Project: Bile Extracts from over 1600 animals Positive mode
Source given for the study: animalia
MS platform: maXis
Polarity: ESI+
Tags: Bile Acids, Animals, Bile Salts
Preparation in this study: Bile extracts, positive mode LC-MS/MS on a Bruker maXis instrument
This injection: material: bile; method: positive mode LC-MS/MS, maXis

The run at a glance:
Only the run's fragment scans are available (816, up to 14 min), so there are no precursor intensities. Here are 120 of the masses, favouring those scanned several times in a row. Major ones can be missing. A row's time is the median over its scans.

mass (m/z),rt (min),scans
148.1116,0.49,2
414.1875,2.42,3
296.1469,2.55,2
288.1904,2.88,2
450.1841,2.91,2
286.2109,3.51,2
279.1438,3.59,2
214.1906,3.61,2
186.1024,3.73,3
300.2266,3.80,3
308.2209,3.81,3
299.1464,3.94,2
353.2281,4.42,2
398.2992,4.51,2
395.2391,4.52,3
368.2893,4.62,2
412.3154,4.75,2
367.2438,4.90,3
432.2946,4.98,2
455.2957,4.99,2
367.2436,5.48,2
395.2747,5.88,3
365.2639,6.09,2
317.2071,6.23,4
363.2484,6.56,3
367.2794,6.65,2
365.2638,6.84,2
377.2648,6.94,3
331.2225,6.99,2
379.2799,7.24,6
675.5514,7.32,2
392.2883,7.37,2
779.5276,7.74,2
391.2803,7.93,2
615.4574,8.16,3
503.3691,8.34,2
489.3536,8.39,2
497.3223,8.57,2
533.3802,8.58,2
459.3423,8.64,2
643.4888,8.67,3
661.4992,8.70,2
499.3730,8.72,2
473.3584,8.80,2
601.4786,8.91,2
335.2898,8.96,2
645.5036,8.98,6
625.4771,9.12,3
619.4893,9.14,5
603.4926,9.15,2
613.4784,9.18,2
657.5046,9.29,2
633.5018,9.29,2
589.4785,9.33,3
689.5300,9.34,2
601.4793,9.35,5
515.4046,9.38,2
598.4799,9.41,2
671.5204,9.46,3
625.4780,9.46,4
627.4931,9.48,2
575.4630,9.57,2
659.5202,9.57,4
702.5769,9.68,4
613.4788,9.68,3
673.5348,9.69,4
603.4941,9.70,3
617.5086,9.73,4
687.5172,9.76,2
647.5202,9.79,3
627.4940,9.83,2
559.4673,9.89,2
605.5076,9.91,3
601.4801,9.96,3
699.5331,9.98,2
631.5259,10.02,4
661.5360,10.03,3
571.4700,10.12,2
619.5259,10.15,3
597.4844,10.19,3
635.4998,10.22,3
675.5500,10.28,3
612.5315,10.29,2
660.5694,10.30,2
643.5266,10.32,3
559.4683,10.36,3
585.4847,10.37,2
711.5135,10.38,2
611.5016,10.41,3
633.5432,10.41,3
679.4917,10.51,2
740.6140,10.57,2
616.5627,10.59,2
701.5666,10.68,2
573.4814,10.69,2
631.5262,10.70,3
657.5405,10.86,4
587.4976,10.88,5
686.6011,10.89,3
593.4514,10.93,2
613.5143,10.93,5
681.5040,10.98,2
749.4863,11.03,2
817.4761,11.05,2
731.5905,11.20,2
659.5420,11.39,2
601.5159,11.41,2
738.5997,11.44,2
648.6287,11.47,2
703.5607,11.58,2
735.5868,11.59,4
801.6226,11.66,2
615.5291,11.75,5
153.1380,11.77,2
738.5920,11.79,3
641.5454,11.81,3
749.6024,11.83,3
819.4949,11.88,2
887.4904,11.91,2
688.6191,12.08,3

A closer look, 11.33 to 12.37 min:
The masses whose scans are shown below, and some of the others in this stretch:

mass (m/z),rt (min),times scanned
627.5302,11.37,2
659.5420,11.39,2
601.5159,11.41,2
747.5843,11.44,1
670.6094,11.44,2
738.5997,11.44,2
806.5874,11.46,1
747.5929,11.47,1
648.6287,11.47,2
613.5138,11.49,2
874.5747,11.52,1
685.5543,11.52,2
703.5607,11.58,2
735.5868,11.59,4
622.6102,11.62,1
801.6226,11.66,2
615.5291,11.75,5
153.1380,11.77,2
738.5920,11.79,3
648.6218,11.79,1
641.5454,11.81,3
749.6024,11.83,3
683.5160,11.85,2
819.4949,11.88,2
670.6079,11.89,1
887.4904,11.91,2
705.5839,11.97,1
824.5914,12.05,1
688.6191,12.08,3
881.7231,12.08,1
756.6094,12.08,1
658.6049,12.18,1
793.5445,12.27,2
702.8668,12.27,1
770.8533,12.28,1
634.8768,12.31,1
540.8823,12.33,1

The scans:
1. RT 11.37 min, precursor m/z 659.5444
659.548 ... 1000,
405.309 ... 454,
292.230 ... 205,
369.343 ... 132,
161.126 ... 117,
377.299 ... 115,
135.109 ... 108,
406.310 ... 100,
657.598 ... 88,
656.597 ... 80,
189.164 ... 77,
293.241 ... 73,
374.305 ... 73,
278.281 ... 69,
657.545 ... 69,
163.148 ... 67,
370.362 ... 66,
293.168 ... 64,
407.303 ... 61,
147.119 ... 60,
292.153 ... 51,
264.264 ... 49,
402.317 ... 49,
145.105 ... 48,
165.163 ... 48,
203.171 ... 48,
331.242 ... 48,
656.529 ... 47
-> By mass alone: 163.148 C12H19+.

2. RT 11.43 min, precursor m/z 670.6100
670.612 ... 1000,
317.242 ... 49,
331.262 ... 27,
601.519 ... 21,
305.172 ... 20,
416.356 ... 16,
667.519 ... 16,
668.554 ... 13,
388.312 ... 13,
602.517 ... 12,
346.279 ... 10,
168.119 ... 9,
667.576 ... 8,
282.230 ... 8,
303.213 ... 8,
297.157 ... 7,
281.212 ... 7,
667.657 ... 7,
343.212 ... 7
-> Ion formula probably C44H80NO3+. A better scan would help confirm this.

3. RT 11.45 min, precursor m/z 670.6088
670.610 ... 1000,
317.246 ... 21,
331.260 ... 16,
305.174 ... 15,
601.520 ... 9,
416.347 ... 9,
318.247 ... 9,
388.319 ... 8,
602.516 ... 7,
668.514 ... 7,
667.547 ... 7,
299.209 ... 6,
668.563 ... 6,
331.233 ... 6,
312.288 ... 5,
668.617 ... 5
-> Ion formula probably C44H80NO3+. A better scan would help confirm this.

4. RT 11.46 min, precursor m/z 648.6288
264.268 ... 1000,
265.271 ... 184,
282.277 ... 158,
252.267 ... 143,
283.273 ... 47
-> Level 3: Cer 18:1;O2/24:1 | C42H81NO3 | [M+H]+.
Assigned peaks: 282.277 C18H36NO+ | 264.268 C18H34N+ | 252.267 C17H34N+

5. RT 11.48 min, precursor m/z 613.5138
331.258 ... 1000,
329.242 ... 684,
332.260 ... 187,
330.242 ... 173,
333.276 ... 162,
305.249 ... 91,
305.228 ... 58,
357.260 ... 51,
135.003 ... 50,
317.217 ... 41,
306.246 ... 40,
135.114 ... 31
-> Ion formula probably C38H70NaO4+. A better scan would help confirm this. Estimated probability 0.72.
Assigned peaks: 331.258 C20H36NaO2+ | 329.242 C20H34NaO2+ | 305.249 C20H33O2+
Ranked candidates for C38H70O4 [M+Na]+: 10-octadecanoyloxyicosa-11,14-dienoic acid, CCCCCC=CCC=CC(CCCCCCCCC(=O)O)OC(=O)CCCCCCCCCCCCCCCCC (0.10) | 12-[(11Z,14Z)-icosa-11,14-dienoyl]oxyoctadecanoic acid, CCCCCC=CCC=CCCCCCCCCCC(=O)OC(CCCCCC)CCCCCCCCCCC(=O)O (0.04) | 2-[(11Z,14Z)-icosa-11,14-dienoyl]oxyoctadecanoic acid, CCCCCC=CCC=CCCCCCCCCCC(=O)OC(CCCCCCCCCCCCCCCC)C(=O)O (0.04) | 9-[(11Z,14Z)-icosa-11,14-dienoyl]oxyoctadecanoic acid, CCCCCC=CCC=CCCCCCCCCCC(=O)OC(CCCCCCCCC)CCCCCCCC(=O)O (0.03) | something else (0.79)

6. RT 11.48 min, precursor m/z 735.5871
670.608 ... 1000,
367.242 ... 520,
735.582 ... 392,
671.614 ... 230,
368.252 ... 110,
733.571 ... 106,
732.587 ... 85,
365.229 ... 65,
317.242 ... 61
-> Ion formula probably C46H80NaO5+. A better scan would help confirm this.

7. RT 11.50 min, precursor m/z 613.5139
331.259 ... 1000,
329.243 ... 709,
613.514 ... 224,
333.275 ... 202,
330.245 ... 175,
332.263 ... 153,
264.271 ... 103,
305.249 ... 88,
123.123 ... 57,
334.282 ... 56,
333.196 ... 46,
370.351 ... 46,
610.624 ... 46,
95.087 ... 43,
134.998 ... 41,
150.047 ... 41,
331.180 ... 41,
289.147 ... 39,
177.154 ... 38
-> Likely formula C38H70O4 ([M+Na]+, ion C38H70NaO4+). Estimated probability 0.71.
Assigned peaks: 613.514 precursor | 333.275 C20H38NaO2+ | 331.259 C20H36NaO2+ | 329.243 C20H34NaO2+ | 305.249 C20H33O2+ | 95.087 C7H11+
Ranked candidates for C38H70O4 [M+Na]+: 10-octadecanoyloxyicosa-11,14-dienoic acid, CCCCCC=CCC=CC(CCCCCCCCC(=O)O)OC(=O)CCCCCCCCCCCCCCCCC (0.15) | 12-[(11Z,14Z)-icosa-11,14-dienoyl]oxyoctadecanoic acid, CCCCCC=CCC=CCCCCCCCCCC(=O)OC(CCCCCC)CCCCCCCCCCC(=O)O (0.07) | 2-[(11Z,14Z)-icosa-11,14-dienoyl]oxyoctadecanoic acid, CCCCCC=CCC=CCCCCCCCCCC(=O)OC(CCCCCCCCCCCCCCCC)C(=O)O (0.06) | 9-[(11Z,14Z)-icosa-11,14-dienoyl]oxyoctadecanoic acid, CCCCCC=CCC=CCCCCCCCCCC(=O)OC(CCCCCCCCC)CCCCCCCC(=O)O (0.05) | 5-[(11Z,14Z)-icosa-11,14-dienoyl]oxyoctadecanoic acid, CCCCCC=CCC=CCCCCCCCCCC(=O)OC(CCCCCCCCCCCCC)CCCC(=O)O (0.04) | something else (0.63)

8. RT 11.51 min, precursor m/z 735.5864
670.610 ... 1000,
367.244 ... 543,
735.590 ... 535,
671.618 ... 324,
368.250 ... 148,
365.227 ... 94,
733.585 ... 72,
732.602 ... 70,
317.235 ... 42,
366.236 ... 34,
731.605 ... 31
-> Ion formula probably C46H80NaO5+. A better scan would help confirm this. Much of the strong signal is not assigned to this ion.

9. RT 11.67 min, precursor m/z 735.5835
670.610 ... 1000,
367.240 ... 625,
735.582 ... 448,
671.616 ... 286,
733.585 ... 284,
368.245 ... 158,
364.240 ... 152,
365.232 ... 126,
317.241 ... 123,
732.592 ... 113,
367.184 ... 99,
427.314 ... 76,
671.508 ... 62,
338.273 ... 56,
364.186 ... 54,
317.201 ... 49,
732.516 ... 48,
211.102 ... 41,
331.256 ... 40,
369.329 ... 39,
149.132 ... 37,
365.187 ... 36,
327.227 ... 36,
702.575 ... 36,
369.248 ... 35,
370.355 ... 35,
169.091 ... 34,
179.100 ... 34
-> Ion formula probably C46H80NaO5+. A better scan would help confirm this.

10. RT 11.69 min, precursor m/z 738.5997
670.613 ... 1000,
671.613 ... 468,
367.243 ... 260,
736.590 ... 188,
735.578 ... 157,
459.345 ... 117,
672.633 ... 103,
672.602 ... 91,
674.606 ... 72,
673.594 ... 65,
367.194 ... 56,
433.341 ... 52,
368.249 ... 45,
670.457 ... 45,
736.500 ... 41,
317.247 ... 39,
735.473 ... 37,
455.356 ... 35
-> Ion formula probably C47H80NO5+. Estimated probability 0.50.
Assigned peaks: 459.345 C29H47O4+ | 367.243 C28H31+

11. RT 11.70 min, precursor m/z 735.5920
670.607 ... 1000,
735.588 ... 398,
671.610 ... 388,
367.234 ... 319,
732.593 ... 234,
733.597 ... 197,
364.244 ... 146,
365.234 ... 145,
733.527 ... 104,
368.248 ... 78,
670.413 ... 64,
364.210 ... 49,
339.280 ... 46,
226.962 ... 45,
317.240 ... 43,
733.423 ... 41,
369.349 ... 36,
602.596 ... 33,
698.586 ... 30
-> Ion formula probably C46H80NaO5+. A better scan would help confirm this.

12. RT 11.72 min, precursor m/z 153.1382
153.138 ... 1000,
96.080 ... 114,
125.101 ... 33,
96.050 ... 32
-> Ion formula C9H17N2+; adduct and structure open. Estimated probability 1.00.
Assigned peaks: 153.138 precursor | 96.080 C6H10N+ (loss of C3H7N)

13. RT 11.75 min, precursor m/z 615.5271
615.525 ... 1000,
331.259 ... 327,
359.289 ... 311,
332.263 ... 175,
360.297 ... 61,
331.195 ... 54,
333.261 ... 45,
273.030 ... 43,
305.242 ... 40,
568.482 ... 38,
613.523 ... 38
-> Candidate ion formulas, none certain: C35H71N2O6+ 0.27.

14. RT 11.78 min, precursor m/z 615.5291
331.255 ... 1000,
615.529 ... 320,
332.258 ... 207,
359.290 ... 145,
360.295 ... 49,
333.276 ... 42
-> Candidate ion formulas, none certain: C35H71N2O6+ 0.31.

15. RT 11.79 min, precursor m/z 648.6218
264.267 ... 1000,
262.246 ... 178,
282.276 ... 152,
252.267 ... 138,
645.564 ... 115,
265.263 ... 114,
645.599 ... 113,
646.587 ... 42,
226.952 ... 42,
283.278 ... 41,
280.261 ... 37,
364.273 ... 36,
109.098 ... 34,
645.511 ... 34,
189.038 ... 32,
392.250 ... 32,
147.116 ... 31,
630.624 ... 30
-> Ion formula probably C42H82NO3+. A better scan would help confirm this. Estimated probability 0.79.
Assigned peaks: 264.267 C18H34N+ | 252.267 C17H34N+

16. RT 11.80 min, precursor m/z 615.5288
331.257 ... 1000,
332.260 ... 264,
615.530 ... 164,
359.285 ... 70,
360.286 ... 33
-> Candidate ion formulas, none certain: C35H71N2O6+ 0.36.

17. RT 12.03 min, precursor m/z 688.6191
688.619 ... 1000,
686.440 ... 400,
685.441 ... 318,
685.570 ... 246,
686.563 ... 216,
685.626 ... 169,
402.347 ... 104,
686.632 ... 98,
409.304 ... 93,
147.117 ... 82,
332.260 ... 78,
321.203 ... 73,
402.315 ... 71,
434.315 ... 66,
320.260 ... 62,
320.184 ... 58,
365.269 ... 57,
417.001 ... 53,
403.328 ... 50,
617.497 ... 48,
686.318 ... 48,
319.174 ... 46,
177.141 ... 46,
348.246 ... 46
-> Ion formula probably C42H83NNaO4+. Another ion of the same compound would help confirm this. Much of the strong signal is not assigned to this ion.

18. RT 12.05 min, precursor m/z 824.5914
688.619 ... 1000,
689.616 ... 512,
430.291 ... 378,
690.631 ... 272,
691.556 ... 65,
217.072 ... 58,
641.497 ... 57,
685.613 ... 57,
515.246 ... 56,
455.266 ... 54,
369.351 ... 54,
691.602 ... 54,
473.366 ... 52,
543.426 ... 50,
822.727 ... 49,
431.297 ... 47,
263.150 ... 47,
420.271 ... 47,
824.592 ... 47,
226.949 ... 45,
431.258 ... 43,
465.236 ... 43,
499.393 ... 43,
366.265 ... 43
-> Ion formula probably C47H85NO8P+.

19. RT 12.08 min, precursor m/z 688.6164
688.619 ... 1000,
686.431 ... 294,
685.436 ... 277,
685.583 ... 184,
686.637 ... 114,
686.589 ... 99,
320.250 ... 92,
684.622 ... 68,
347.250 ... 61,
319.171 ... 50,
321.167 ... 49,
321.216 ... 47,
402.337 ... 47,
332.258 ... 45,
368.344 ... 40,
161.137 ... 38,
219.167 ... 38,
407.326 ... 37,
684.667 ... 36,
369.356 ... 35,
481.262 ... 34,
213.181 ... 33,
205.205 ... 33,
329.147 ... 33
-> Ion formula probably C42H83NNaO4+. Another ion of the same compound would help confirm this.

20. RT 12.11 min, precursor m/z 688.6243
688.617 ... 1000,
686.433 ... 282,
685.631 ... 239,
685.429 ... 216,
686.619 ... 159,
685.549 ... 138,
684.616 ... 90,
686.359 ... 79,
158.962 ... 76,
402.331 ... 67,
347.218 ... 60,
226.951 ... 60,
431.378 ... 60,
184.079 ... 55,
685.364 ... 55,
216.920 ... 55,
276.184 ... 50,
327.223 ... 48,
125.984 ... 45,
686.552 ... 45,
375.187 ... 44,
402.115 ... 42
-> Ion formula probably C42H83NNaO4+. Another ion of the same compound would help confirm this.

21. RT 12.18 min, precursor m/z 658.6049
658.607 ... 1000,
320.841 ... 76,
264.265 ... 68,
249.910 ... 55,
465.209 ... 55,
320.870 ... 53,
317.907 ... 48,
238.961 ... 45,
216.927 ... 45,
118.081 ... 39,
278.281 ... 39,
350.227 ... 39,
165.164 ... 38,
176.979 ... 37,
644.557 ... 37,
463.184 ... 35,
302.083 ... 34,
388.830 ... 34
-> Ion formula probably C43H80NO3+. A better scan would help confirm this.

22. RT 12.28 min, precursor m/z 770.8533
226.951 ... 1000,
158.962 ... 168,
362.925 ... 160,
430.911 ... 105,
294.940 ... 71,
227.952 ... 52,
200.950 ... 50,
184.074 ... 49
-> Reads as salt cluster ion. A better scan would help confirm this. Estimated probability 0.88.

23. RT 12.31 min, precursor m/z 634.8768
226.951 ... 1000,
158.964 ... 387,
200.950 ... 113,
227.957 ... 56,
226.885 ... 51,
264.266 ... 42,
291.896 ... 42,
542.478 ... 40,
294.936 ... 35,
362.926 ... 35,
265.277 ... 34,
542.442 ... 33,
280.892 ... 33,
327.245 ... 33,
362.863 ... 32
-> Reads as salt cluster ion. Estimated probability 0.80.

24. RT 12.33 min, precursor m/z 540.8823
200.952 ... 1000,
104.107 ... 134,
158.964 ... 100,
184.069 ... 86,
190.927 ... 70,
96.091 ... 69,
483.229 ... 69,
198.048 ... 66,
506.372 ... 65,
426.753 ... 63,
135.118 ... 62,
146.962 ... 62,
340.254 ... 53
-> Reads as inorganic or metal-containing ion. A better scan would help confirm this. Estimated probability 0.71.

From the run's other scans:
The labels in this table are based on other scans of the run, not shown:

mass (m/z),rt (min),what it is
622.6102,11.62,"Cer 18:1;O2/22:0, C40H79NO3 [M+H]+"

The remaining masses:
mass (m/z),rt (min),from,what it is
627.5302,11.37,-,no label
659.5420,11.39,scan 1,no label
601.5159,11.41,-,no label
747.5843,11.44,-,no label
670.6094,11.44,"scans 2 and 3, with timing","tentatively C44H80NO3+, though it may just be [M+Na]+ of the molecule that gives 648.6287 (Cer 18:1;O2/24:1)"
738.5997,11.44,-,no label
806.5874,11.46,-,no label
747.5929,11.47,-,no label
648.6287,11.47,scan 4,"Cer 18:1;O2/24:1, C42H81NO3 [M+H]+"
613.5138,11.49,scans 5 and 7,probably C38H70O4 [M+Na]+
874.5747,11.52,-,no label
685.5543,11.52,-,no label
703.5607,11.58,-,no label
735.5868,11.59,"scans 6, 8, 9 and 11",tentatively C46H80NaO5+
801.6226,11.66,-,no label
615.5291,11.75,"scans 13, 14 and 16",no label
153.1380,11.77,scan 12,C9H17N2+
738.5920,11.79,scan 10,tentatively C47H80NO5+
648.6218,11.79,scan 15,tentatively C42H82NO3+
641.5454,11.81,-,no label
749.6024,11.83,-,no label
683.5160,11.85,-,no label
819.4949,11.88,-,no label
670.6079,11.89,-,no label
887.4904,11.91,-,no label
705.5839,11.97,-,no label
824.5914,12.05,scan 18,perhaps an isotope peak of C47H85NO8P+
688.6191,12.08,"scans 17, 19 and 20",tentatively C42H83NNaO4+ (the spectrum may be mixed)
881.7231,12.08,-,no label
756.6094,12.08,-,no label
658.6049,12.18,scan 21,tentatively C43H80NO3+
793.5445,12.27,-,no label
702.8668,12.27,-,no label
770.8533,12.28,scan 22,probably a salt cluster ion
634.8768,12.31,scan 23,probably a salt cluster ion
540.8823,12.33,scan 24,probably an inorganic or metal-containing ion